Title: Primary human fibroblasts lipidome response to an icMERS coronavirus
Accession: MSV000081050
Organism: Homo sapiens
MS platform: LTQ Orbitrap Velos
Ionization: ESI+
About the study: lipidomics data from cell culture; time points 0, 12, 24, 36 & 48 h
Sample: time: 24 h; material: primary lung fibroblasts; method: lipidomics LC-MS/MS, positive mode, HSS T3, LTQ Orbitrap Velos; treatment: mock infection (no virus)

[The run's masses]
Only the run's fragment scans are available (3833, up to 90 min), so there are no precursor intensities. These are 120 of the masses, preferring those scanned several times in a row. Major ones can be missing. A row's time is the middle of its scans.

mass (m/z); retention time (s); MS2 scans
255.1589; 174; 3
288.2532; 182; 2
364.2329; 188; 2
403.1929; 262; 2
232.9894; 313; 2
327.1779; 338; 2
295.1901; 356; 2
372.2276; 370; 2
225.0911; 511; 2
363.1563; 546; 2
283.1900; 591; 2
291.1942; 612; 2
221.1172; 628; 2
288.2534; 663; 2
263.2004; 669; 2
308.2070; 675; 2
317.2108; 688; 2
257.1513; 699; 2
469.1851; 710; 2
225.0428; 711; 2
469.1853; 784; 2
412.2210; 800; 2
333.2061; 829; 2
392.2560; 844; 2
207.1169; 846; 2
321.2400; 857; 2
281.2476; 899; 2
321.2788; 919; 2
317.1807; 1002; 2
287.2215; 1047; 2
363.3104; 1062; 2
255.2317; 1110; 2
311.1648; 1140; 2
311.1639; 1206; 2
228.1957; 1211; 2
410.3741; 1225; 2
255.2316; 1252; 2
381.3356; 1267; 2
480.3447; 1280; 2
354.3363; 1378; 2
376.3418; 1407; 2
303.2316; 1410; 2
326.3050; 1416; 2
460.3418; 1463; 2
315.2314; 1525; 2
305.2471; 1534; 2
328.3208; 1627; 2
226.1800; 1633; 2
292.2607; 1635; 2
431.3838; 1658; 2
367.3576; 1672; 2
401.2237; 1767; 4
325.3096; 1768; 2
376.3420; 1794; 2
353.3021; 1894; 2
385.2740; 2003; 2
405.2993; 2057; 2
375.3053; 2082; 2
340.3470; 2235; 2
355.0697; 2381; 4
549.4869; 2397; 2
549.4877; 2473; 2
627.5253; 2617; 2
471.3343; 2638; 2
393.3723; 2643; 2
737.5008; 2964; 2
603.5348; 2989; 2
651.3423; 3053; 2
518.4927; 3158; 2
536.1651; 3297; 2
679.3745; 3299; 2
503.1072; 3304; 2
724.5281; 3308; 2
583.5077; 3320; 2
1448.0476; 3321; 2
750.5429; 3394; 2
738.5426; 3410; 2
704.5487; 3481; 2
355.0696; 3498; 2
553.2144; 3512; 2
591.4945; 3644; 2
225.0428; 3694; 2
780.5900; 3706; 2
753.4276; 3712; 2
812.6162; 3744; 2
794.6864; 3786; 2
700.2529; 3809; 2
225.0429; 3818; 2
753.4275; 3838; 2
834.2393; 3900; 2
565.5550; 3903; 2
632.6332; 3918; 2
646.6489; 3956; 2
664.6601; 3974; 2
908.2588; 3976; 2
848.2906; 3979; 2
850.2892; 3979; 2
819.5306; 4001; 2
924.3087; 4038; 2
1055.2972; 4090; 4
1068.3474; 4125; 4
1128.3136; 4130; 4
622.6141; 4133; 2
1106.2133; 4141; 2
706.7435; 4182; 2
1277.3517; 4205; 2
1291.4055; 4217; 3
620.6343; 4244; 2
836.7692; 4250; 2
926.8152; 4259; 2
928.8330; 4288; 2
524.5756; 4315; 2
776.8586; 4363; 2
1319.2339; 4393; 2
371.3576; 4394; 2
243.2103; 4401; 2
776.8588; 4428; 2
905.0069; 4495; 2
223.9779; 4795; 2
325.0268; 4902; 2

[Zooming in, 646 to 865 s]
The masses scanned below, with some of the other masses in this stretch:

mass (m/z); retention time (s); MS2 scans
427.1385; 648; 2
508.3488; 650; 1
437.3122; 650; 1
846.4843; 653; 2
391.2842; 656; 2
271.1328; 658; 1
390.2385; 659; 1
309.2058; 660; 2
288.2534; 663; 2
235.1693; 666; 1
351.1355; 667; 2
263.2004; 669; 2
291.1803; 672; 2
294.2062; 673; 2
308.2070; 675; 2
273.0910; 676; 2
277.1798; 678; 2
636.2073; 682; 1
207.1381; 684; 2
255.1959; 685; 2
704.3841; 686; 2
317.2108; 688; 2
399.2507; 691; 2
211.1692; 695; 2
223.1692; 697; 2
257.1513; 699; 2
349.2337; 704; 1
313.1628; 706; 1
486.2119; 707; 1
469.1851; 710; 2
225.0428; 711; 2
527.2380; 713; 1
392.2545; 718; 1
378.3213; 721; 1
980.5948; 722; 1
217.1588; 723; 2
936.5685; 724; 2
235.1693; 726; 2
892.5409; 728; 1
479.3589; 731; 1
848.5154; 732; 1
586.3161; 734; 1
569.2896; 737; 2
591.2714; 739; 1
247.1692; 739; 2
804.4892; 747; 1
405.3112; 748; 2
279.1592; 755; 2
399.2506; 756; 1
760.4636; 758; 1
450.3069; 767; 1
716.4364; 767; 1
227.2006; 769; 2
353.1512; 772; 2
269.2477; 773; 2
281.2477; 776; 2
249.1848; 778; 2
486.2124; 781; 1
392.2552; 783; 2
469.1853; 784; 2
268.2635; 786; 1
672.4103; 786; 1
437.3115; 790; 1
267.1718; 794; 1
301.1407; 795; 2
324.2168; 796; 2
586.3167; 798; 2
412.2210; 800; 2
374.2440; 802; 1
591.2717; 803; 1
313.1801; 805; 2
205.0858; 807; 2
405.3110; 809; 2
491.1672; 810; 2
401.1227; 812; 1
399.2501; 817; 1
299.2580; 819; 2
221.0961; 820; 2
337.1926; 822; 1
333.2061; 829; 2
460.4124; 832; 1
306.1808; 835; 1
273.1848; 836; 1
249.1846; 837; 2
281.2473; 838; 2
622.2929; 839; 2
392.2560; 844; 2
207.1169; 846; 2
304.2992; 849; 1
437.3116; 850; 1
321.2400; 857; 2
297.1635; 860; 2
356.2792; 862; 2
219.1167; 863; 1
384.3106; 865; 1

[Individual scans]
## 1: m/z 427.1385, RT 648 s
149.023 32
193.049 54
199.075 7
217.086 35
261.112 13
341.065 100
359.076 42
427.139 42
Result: Tentative composition C23H23O8+.
Assigned peaks: 149.023: C8H5O3+ | 193.049: C10H9O4+ | 199.075: C13H11O2+ | 217.086: C13H13O3+ | 261.112: C15H17O4+ | 341.065: C18H13O7+ (C5H10O lost) | 359.076: C18H15O8+ (C5H8 lost) | 427.139: C23H23O8+ (precursor)

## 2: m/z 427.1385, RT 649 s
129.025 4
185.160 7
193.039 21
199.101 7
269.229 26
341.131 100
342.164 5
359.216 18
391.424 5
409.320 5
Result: Tentative composition C23H23O8+. A better scan would help confirm this. Some main peaks are unassigned, so the spectrum may be mixed.

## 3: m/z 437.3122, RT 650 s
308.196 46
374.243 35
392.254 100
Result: Tentative composition C23H41N4O4+.
Assigned peaks: 308.196: C16H26N3O3+ | 374.243: C21H32N3O3+ | 392.254: C21H34N3O4+ (C2H7N lost)

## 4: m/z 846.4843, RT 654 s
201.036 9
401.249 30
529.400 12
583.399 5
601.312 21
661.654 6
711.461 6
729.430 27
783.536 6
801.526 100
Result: Tentative composition C42H72NO16+. A better scan would help confirm this. Some main peaks are unassigned, so the spectrum may be mixed.

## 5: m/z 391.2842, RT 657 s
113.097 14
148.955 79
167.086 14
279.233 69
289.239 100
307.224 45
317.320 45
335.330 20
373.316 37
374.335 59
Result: Tentative composition C24H39O4+. Some main peaks are unassigned, so the spectrum may be mixed.

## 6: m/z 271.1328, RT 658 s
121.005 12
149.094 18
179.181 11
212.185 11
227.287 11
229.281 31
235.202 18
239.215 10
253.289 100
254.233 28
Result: Composition C17H19O3+; not identified further. A better scan would help confirm this. Some main peaks are unassigned, so the spectrum may be mixed.

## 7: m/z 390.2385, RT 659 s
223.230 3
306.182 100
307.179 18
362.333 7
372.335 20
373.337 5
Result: Candidate ion formulas, none certain: C21H32N3O4+ 0.20. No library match.

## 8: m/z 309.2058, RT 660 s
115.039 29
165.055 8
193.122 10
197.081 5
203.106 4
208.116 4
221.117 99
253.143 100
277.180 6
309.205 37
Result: Composition C18H29O4+; not identified further.
Assigned peaks: 115.039: C5H7O3+ | 165.055: C9H9O3+ | 193.122: C12H17O2+ | 197.081: C10H13O4+ | 221.117: C13H17O3+ (C5H12O lost) | 253.143: C14H21O4+ (C4H8 lost) | 277.180: C17H25O3+ (CH4O lost) | 309.205: C18H29O4+ (precursor)

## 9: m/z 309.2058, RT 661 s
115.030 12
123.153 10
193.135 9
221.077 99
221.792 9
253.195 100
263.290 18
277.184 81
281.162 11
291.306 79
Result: Composition C18H29O4+; not identified further. A better scan would help confirm this. Some main peaks are unassigned, so the spectrum may be mixed.

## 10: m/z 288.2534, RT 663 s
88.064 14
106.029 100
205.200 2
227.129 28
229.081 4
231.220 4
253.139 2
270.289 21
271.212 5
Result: Tentative composition C16H34NO3+.

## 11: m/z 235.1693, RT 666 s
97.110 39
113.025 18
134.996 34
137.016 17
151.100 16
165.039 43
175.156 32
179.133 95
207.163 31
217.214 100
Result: Composition C15H23O2+; not identified further. A better scan would help confirm this. Some main peaks are unassigned, so the spectrum may be mixed.

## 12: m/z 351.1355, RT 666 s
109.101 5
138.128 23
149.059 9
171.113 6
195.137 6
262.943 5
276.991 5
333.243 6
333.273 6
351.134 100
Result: By mass alone: 171.113 C8H15N2O2+, 138.128 C9H16N+, 109.101 C8H13+. No formula scored well. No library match.

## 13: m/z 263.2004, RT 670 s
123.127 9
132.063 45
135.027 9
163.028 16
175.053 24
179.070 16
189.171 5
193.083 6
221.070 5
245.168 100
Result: Tentative composition C17H27O2+. A better scan would help confirm this. Some main peaks are unassigned, so the spectrum may be mixed.

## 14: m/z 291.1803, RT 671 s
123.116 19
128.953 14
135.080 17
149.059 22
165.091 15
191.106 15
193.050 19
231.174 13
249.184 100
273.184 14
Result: Tentative composition C14H27O6+. Another ion of the same compound would help confirm this.

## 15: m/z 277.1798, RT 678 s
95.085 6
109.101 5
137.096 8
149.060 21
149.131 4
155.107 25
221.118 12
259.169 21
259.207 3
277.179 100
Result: Composition C17H25O3+; not identified further.
Assigned peaks: 95.085: C7H11+ | 109.101: C8H13+ | 137.096: C9H13O+ | 149.060: C9H9O2+ | 155.107: C9H15O2+ | 221.118: C13H17O3+ (C4H8 lost) | 259.169: C17H23O2+ (H2O lost) | 277.179: C17H25O3+ (precursor)

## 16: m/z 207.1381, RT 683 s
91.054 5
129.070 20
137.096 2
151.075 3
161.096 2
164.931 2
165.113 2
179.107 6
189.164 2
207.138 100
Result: Composition C13H19O2+; not identified further.
Assigned peaks: 91.054: C7H7+ | 129.070: C10H9+ | 137.096: C9H13O+ (C4H6O lost) | 151.075: C9H11O2+ (C4H8 lost) | 161.096: C11H13O+ (C2H6O lost) | 179.107: C11H15O2+ (C2H4 lost) | 207.138: C13H19O2+ (precursor)

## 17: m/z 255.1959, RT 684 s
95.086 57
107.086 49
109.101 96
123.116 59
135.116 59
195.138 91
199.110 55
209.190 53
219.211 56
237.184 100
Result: Composition C15H27O3+; not identified further.
Assigned peaks: 95.086: C7H11+ | 107.086: C8H11+ | 109.101: C8H13+ | 123.116: C9H15+ | 135.116: C10H15+ | 195.138: C12H19O2+ (C3H8O lost) | 209.190: C14H25O+ (CH2O2 lost) | 237.184: C15H25O2+ (H2O lost)

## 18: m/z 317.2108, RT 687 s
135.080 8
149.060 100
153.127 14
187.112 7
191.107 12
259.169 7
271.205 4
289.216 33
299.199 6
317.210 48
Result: Composition C20H29O3+; not identified further.
Assigned peaks: 135.080: C9H11O+ | 149.060: C9H9O2+ | 153.127: C10H17O+ | 187.112: C13H15O+ | 191.107: C12H15O2+ | 259.169: C17H23O2+ (C3H6O lost) | 289.216: C19H29O2+ (CO lost) | 299.199: C20H27O2+ (H2O lost) | 317.210: C20H29O3+ (precursor)

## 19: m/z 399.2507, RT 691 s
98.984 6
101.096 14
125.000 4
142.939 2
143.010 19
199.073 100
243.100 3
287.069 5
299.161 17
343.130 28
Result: Level 3: C18H39O7P | [M+H]+ | Tri(butoxyethyl)phosphate or isomer | CCCCOCCOP(=O)(OCCOCCCC)OCCOCCCC.
Assigned peaks: 98.984: H4O4P+ | 101.096: C6H13O+ | 125.000: C2H6O4P+ | 143.010: C2H8O5P+ | 199.073: C6H16O5P+ | 299.161: C12H28O6P+

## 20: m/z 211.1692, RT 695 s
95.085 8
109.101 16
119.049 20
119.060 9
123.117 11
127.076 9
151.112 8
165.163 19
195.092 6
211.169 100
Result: C13H23O2+; most likely C13H22O2 as [M+H]+. No structure assigned. A better scan would help confirm this.
Ranked candidates for C13H22O2 [M+H]+: 0.15 2-heptyl-3,4-dimethyl-2H-furan-5-one, CCCCCCCC1OC(=O)C(C)=C1C | 0.04 5-methyl-3-(5-methylheptyl)furan-2(5H)-one, CCC(C)CCCCC1=CC(C)OC1=O | 0.03 3-nonylideneoxolan-2-one, CCCCCCCCC=C1CCOC1=O | 0.78 not listed
Assigned peaks: 95.085: C7H11+ | 109.101: C8H13+ | 123.117: C9H15+ (C4H8O2 lost) | 127.076: C7H11O2+ (C6H12 lost) | 151.112: C10H15O+ (C3H8O lost) | 165.163: C12H21+ (CH2O2 lost) | 211.169: C13H23O2+ (precursor)

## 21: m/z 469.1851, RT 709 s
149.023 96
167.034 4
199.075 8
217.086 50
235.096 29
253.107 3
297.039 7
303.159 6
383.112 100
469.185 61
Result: Tentative composition C26H29O8+.
Assigned peaks: 149.023: C8H5O3+ | 199.075: C13H11O2+ | 217.086: C13H13O3+ | 235.096: C13H15O4+ | 297.039: C16H9O6+ | 303.159: C18H23O4+ | 383.112: C21H19O7+ (C5H10O lost) | 469.185: C26H29O8+ (precursor)

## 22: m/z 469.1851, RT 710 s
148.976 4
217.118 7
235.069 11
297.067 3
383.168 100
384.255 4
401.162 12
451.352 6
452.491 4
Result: Tentative composition C26H29O8+. Another ion of the same compound would help confirm this.

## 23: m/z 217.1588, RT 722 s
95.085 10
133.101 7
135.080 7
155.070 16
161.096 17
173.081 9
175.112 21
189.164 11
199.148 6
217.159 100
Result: Composition C15H21O+; not identified further.
Assigned peaks: 95.085: C7H11+ | 133.101: C10H13+ (C5H8O lost) | 135.080: C9H11O+ (C6H10 lost) | 161.096: C11H13O+ (C4H8 lost) | 175.112: C12H15O+ (C3H6 lost) | 189.164: C14H21+ (CO lost) | 199.148: C15H19+ (H2O lost) | 217.159: C15H21O+ (precursor)

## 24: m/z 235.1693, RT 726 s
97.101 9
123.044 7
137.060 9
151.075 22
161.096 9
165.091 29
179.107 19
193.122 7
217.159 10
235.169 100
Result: C15H23O2+; most likely C15H22O2 as [M+H]+. No structure assigned.
Assigned peaks: 97.101: C7H13+ | 123.044: C7H7O2+ | 137.060: C8H9O2+ (C7H14 lost) | 151.075: C9H11O2+ (C6H12 lost) | 161.096: C11H13O+ (C4H10O lost) | 165.091: C10H13O2+ (C5H10 lost) | 179.107: C11H15O2+ (C4H8 lost) | 193.122: C12H17O2+ (C3H6 lost) | 217.159: C15H21O+ (H2O lost) | 235.169: C15H23O2+ (precursor)

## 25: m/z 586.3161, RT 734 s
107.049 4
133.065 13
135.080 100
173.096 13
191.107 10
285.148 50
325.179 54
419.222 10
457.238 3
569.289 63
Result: Composition C36H44NO6+; not identified further.
Assigned peaks: 133.065: C9H9O+ | 135.080: C9H11O+ | 173.096: C12H13O+ | 191.107: C12H15O2+ | 285.148: C18H21O3+ | 325.179: C21H25O3+ | 419.222: C27H31O4+ | 569.289: C36H41O6+ (NH3 lost)

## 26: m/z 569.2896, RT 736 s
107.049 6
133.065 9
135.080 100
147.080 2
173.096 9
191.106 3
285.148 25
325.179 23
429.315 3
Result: [M+H]+ of C36H40O6; a weak lead is CC(C)(c1ccc(O)cc1)c1ccc(OCC(O)COc2ccc(C(C)(C)c3ccc(OCC4CO4)cc3)cc2)cc1 or something close to it.
Assigned peaks: 107.049: C7H7O+ | 133.065: C9H9O+ | 135.080: C9H11O+ | 173.096: C12H13O+ | 285.148: C18H21O3+ | 325.179: C21H25O3+

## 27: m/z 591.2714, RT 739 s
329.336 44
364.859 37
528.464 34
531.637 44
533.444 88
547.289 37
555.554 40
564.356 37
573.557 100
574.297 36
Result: Appears at about the same time as scan 26, and together they fit one molecule, C36H40O6, as [M+H]+ there and [M+Na]+ here. That would make the ion C36H40NaO6+.

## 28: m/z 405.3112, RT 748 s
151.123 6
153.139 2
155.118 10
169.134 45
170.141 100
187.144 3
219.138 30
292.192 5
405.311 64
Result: Ion C24H41N2O3+; neutral C24H40N2O3, RDBE 6; structure open.
Assigned peaks: 151.123: C9H15N2+ | 155.118: C8H15N2O+ | 169.134: C9H17N2O+ | 219.138: C14H19O2+ | 292.192: C17H26NO3+ | 405.311: C24H41N2O3+ (precursor)

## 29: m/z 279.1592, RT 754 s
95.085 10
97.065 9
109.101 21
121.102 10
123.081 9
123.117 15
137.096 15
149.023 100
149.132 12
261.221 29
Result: C16H23O4+; most likely C16H22O4 as [M+H]+. No structure assigned.
Assigned peaks: 95.085: C7H11+ | 97.065: C6H9O+ | 109.101: C8H13+ | 121.102: C9H13+ | 123.081: C8H11O+ | 123.117: C9H15+ | 137.096: C9H13O+ | 149.023: C8H5O3+ | 149.132: C11H17+

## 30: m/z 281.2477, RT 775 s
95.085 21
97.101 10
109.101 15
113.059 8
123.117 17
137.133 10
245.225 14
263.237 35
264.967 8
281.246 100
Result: Composition C18H33O2+; not identified further.
Assigned peaks: 95.085: C7H11+ | 97.101: C7H13+ | 109.101: C8H13+ | 113.059: C6H9O2+ | 123.117: C9H15+ | 137.133: C10H17+ | 263.237: C18H31O+ (H2O lost) | 281.246: C18H33O2+ (precursor)

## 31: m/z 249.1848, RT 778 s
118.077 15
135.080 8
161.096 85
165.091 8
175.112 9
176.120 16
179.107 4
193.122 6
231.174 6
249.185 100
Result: Composition C16H25O2+; not identified further.
Assigned peaks: 118.077: C9H10+• | 135.080: C9H11O+ | 161.096: C11H13O+ (C5H12O lost) | 165.091: C10H13O2+ (C6H12 lost) | 175.112: C12H15O+ (C4H10O lost) | 176.120: C12H16O+• | 179.107: C11H15O2+ (C5H10 lost) | 193.122: C12H17O2+ (C4H8 lost) | 231.174: C16H23O+ (H2O lost) | 249.185: C16H25O2+ (precursor)

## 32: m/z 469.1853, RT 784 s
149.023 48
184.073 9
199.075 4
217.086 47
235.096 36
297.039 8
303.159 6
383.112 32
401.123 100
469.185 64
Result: Tentative composition C26H29O8+.
Assigned peaks: 149.023: C8H5O3+ | 199.075: C13H11O2+ | 217.086: C13H13O3+ | 235.096: C13H15O4+ | 297.039: C16H9O6+ | 303.159: C18H23O4+ | 383.112: C21H19O7+ (C5H10O lost) | 401.123: C21H21O8+ (C5H8 lost) | 469.185: C26H29O8+ (precursor)

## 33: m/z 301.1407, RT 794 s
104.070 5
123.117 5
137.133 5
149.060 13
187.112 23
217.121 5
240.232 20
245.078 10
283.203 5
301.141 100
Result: Composition C16H22NaO4+; not identified further.
Ranked candidates for C16H22O4 [M+Na]+: 0.29 Dibutyl phthalate, CCCCOC(=O)c1ccccc1C(=O)OCCCC | 0.06 Diisobutyl phthalate, CC(C)COC(=O)c1ccccc1C(=O)OCC(C)C | 0.65 not listed
Assigned peaks: 123.117: C9H15+ | 137.133: C10H17+ | 149.060: C9H9O2+ | 187.112: C13H15O+ | 217.121: C14H17O2+ (C2H5NaO2 lost) | 245.078: C12H14NaO4+ (C4H8 lost) | 301.141: C16H22NaO4+ (precursor)

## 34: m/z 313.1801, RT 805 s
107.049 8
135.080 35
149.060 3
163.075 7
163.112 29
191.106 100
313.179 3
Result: Composition C20H25O3+; not identified further.
Assigned peaks: 107.049: C7H7O+ | 135.080: C9H11O+ | 163.075: C10H11O2+ | 163.112: C11H15O+ | 191.106: C12H15O2+ | 313.179: C20H25O3+ (precursor)

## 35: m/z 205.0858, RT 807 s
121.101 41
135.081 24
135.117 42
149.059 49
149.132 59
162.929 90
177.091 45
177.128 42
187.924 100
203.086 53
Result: Tentative composition C12H13O3+. A better scan would help confirm this.

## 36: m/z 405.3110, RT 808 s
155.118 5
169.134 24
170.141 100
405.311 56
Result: C24H41N2O3+ fits the precursor's mass; [M+H]+ of C24H40N2O3. Structure not assigned.
Assigned peaks: 155.118: C8H15N2O+ | 169.134: C9H17N2O+ | 405.311: C24H41N2O3+ (precursor)

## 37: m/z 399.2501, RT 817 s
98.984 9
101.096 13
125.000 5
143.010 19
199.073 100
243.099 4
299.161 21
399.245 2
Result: Tri(butoxyethyl)phosphate, C18H39O7P, [M+H]+, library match (level 2). SMILES CCCCOCCOP(=O)(OCCOCCCC)OCCOCCCC.
Assigned peaks: 98.984: H4O4P+ | 101.096: C6H13O+ | 125.000: C2H6O4P+ | 143.010: C2H8O5P+ | 199.073: C6H16O5P+ | 243.099: C8H20O6P+ | 299.161: C12H28O6P+

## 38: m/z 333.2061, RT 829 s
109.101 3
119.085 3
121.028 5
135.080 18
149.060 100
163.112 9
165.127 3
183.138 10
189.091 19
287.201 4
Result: Composition C20H29O4+; not identified further.
Assigned peaks: 121.028: C7H5O2+ | 135.080: C9H11O+ | 149.060: C9H9O2+ | 163.112: C11H15O+ | 183.138: C11H19O2+ | 189.091: C12H13O2+ | 287.201: C19H27O2+ (CH2O2 lost)

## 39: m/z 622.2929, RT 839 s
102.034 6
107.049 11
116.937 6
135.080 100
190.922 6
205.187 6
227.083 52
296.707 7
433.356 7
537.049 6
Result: C36H45ClNO6+; most likely C36H41ClO6 as [M+NH4]+. No structure assigned. Likely class: Benzene and substituted derivatives.
Ranked candidates for C36H41ClO6 [M+NH4]+: 0.23 CC(C)(c1ccc(O)cc1)c1ccc(OCC(O)COc2ccc(C(C)(C)c3ccc(OCC(O)CCl)cc3)cc2)cc1 (in silico) | 0.77 not listed
Assigned peaks: 107.049: C7H7O+ | 135.080: C9H11O+ | 227.083: C12H16ClO2+

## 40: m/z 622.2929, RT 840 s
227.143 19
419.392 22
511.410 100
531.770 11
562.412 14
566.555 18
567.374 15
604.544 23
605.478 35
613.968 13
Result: Composition C36H45ClNO6+; not identified further. A better scan would help confirm this. Some main peaks are unassigned, so the spectrum may be mixed.

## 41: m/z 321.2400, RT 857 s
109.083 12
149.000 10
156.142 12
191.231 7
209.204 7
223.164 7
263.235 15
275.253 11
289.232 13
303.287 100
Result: Tentative composition C18H34NaO3+. A better scan would help confirm this. Some main peaks are unassigned, so the spectrum may be mixed.

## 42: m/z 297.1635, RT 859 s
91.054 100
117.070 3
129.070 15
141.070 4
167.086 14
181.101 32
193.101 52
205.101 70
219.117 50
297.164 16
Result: Composition C23H21+; not identified further.
Assigned peaks: 91.054: C7H7+ | 129.070: C10H9+ | 167.086: C13H11+ | 181.101: C14H13+ | 193.101: C15H13+ | 205.101: C16H13+ (C7H8 lost) | 219.117: C17H15+ (C6H6 lost) | 297.164: C23H21+ (precursor)

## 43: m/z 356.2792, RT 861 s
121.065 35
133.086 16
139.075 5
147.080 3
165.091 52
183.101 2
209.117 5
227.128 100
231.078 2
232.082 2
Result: Composition C20H38NO4+; not identified further.
Assigned peaks: 121.065: C8H9O+ | 139.075: C8H11O2+ | 165.091: C10H13O2+ | 227.128: C12H19O4+

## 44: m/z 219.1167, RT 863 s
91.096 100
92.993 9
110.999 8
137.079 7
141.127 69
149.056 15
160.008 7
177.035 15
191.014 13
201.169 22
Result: By mass alone: 141.127 C9H17O+. No formula scored well. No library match.

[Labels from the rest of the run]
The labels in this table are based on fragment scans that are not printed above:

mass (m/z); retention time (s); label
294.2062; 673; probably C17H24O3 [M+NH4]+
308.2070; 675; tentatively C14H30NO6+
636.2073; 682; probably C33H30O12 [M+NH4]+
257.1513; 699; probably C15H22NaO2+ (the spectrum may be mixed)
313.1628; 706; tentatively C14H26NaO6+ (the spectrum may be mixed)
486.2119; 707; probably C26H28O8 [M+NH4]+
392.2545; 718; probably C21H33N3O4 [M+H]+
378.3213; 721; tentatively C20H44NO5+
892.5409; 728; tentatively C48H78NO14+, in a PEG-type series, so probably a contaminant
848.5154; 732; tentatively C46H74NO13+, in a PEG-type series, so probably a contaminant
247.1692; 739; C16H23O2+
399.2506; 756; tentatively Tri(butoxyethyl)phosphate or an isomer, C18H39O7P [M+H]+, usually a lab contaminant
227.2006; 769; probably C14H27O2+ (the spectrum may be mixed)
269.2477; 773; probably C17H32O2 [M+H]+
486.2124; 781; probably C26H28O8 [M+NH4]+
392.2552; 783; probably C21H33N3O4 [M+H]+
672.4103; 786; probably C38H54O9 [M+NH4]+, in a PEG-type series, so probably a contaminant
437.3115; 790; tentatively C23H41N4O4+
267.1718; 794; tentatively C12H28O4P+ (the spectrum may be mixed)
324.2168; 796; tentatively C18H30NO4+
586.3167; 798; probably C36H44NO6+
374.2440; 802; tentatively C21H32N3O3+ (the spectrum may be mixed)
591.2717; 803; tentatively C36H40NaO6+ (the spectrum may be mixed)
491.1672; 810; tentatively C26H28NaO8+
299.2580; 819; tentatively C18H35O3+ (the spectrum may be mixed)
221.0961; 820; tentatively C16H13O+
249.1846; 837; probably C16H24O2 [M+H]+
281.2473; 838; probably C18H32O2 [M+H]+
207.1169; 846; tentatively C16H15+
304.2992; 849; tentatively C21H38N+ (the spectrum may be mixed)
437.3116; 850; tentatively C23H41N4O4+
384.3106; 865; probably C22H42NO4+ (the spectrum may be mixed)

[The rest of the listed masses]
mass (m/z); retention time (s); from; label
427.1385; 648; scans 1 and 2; tentatively C23H23O8+
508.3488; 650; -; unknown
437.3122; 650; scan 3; tentatively C23H41N4O4+
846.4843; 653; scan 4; tentatively C42H72NO16+ (the spectrum may be mixed)
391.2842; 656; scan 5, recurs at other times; tentatively C24H39O4+ (the spectrum may be mixed) (perhaps background, or a peak's tail)
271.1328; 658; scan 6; probably C17H19O3+ (the spectrum may be mixed)
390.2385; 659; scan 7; unknown
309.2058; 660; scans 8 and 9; C18H29O4+
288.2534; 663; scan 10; tentatively C16H34NO3+
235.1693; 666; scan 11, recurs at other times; probably C15H23O2+ (the spectrum may be mixed) (perhaps background, or a peak's tail)
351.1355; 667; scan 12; unknown
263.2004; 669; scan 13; tentatively C17H27O2+ (the spectrum may be mixed)
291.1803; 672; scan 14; tentatively C14H27O6+
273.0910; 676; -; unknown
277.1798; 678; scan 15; C17H25O3+
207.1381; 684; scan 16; C13H19O2+
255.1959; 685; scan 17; C15H27O3+
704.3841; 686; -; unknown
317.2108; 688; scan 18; C20H29O3+
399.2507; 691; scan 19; tentatively Tri(butoxyethyl)phosphate or an isomer, C18H39O7P [M+H]+, usually a lab contaminant
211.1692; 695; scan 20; probably C13H22O2 [M+H]+
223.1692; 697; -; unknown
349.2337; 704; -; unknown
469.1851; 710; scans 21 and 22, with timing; probably [M+H]+ of the molecule that gives 486.2119 (C26H28O8)
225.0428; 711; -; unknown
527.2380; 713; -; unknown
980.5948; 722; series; probably a PEG-type polymer or detergent, in a series with steps of C2H4O
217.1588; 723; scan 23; C15H21O+
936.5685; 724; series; probably a PEG-type polymer or detergent, in a series with steps of C2H4O
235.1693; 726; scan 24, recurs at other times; probably C15H22O2 [M+H]+ (perhaps background, or a peak's tail)
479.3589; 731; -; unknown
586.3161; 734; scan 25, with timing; probably [M+NH4]+ of the molecule that gives 569.2896 (C36H40O6), usually a lab contaminant
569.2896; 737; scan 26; tentatively CC(C)(c1ccc(O)cc1)c1ccc(OCC(O)COc2ccc(C(C)(C)c3ccc(OCC4CO4)cc3)cc2)cc1 or an isomer, C36H40O6 [M+H]+, usually a lab contaminant
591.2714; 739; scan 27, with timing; probably [M+Na]+ of the molecule that gives 569.2896 (C36H40O6), usually a lab contaminant
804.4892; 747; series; probably a PEG-type polymer or detergent, in a series with steps of C2H4O
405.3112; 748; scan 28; C24H41N2O3+
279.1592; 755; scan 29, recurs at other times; probably C16H22O4 [M+H]+ (perhaps background, or a peak's tail)
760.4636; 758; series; probably a PEG-type polymer or detergent, in a series with steps of C2H4O
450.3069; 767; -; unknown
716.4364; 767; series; probably a PEG-type polymer or detergent, in a series with steps of C2H4O
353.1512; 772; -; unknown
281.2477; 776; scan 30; C18H33O2+
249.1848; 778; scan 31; C16H25O2+
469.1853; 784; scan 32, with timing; probably [M+H]+ of the molecule that gives 486.2124 (C26H28O8)
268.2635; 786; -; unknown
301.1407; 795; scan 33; C16H22NaO4+
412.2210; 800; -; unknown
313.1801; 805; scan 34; C20H25O3+
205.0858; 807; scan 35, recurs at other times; tentatively C12H13O3+ (perhaps background, or a peak's tail)
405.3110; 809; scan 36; probably C24H40N2O3 [M+H]+
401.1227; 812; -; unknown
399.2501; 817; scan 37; putatively Tri(butoxyethyl)phosphate, C18H39O7P [M+H]+, usually a lab contaminant
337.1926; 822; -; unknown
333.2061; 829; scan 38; C20H29O4+
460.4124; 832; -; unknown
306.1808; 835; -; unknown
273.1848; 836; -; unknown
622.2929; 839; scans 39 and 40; probably C36H41ClO6 [M+NH4]+
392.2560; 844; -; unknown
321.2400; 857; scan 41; tentatively C18H34NaO3+ (the spectrum may be mixed)
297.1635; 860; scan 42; C23H21+
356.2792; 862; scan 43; C20H38NO4+
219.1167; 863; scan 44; unknown

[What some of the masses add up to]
- At 707 s, 2 masses probably come from one molecule, C26H28O8: 486.2119 [M+NH4]+ and 469.1851 [M+H]+.
- At 737 s, 3 masses probably come from one molecule, tentatively CC(C)(c1ccc(O)cc1)c1ccc(OCC(O)COc2ccc(C(C)(C)c3ccc(OCC4CO4)cc3)cc2)cc1 or an isomer (C36H40O6), usually a lab contaminant: 569.2896 [M+H]+, 591.2714 [M+Na]+ and 586.3161 [M+NH4]+.
- At 781 s, 2 masses probably come from one molecule, C26H28O8: 486.2124 [M+NH4]+ and 469.1853 [M+H]+.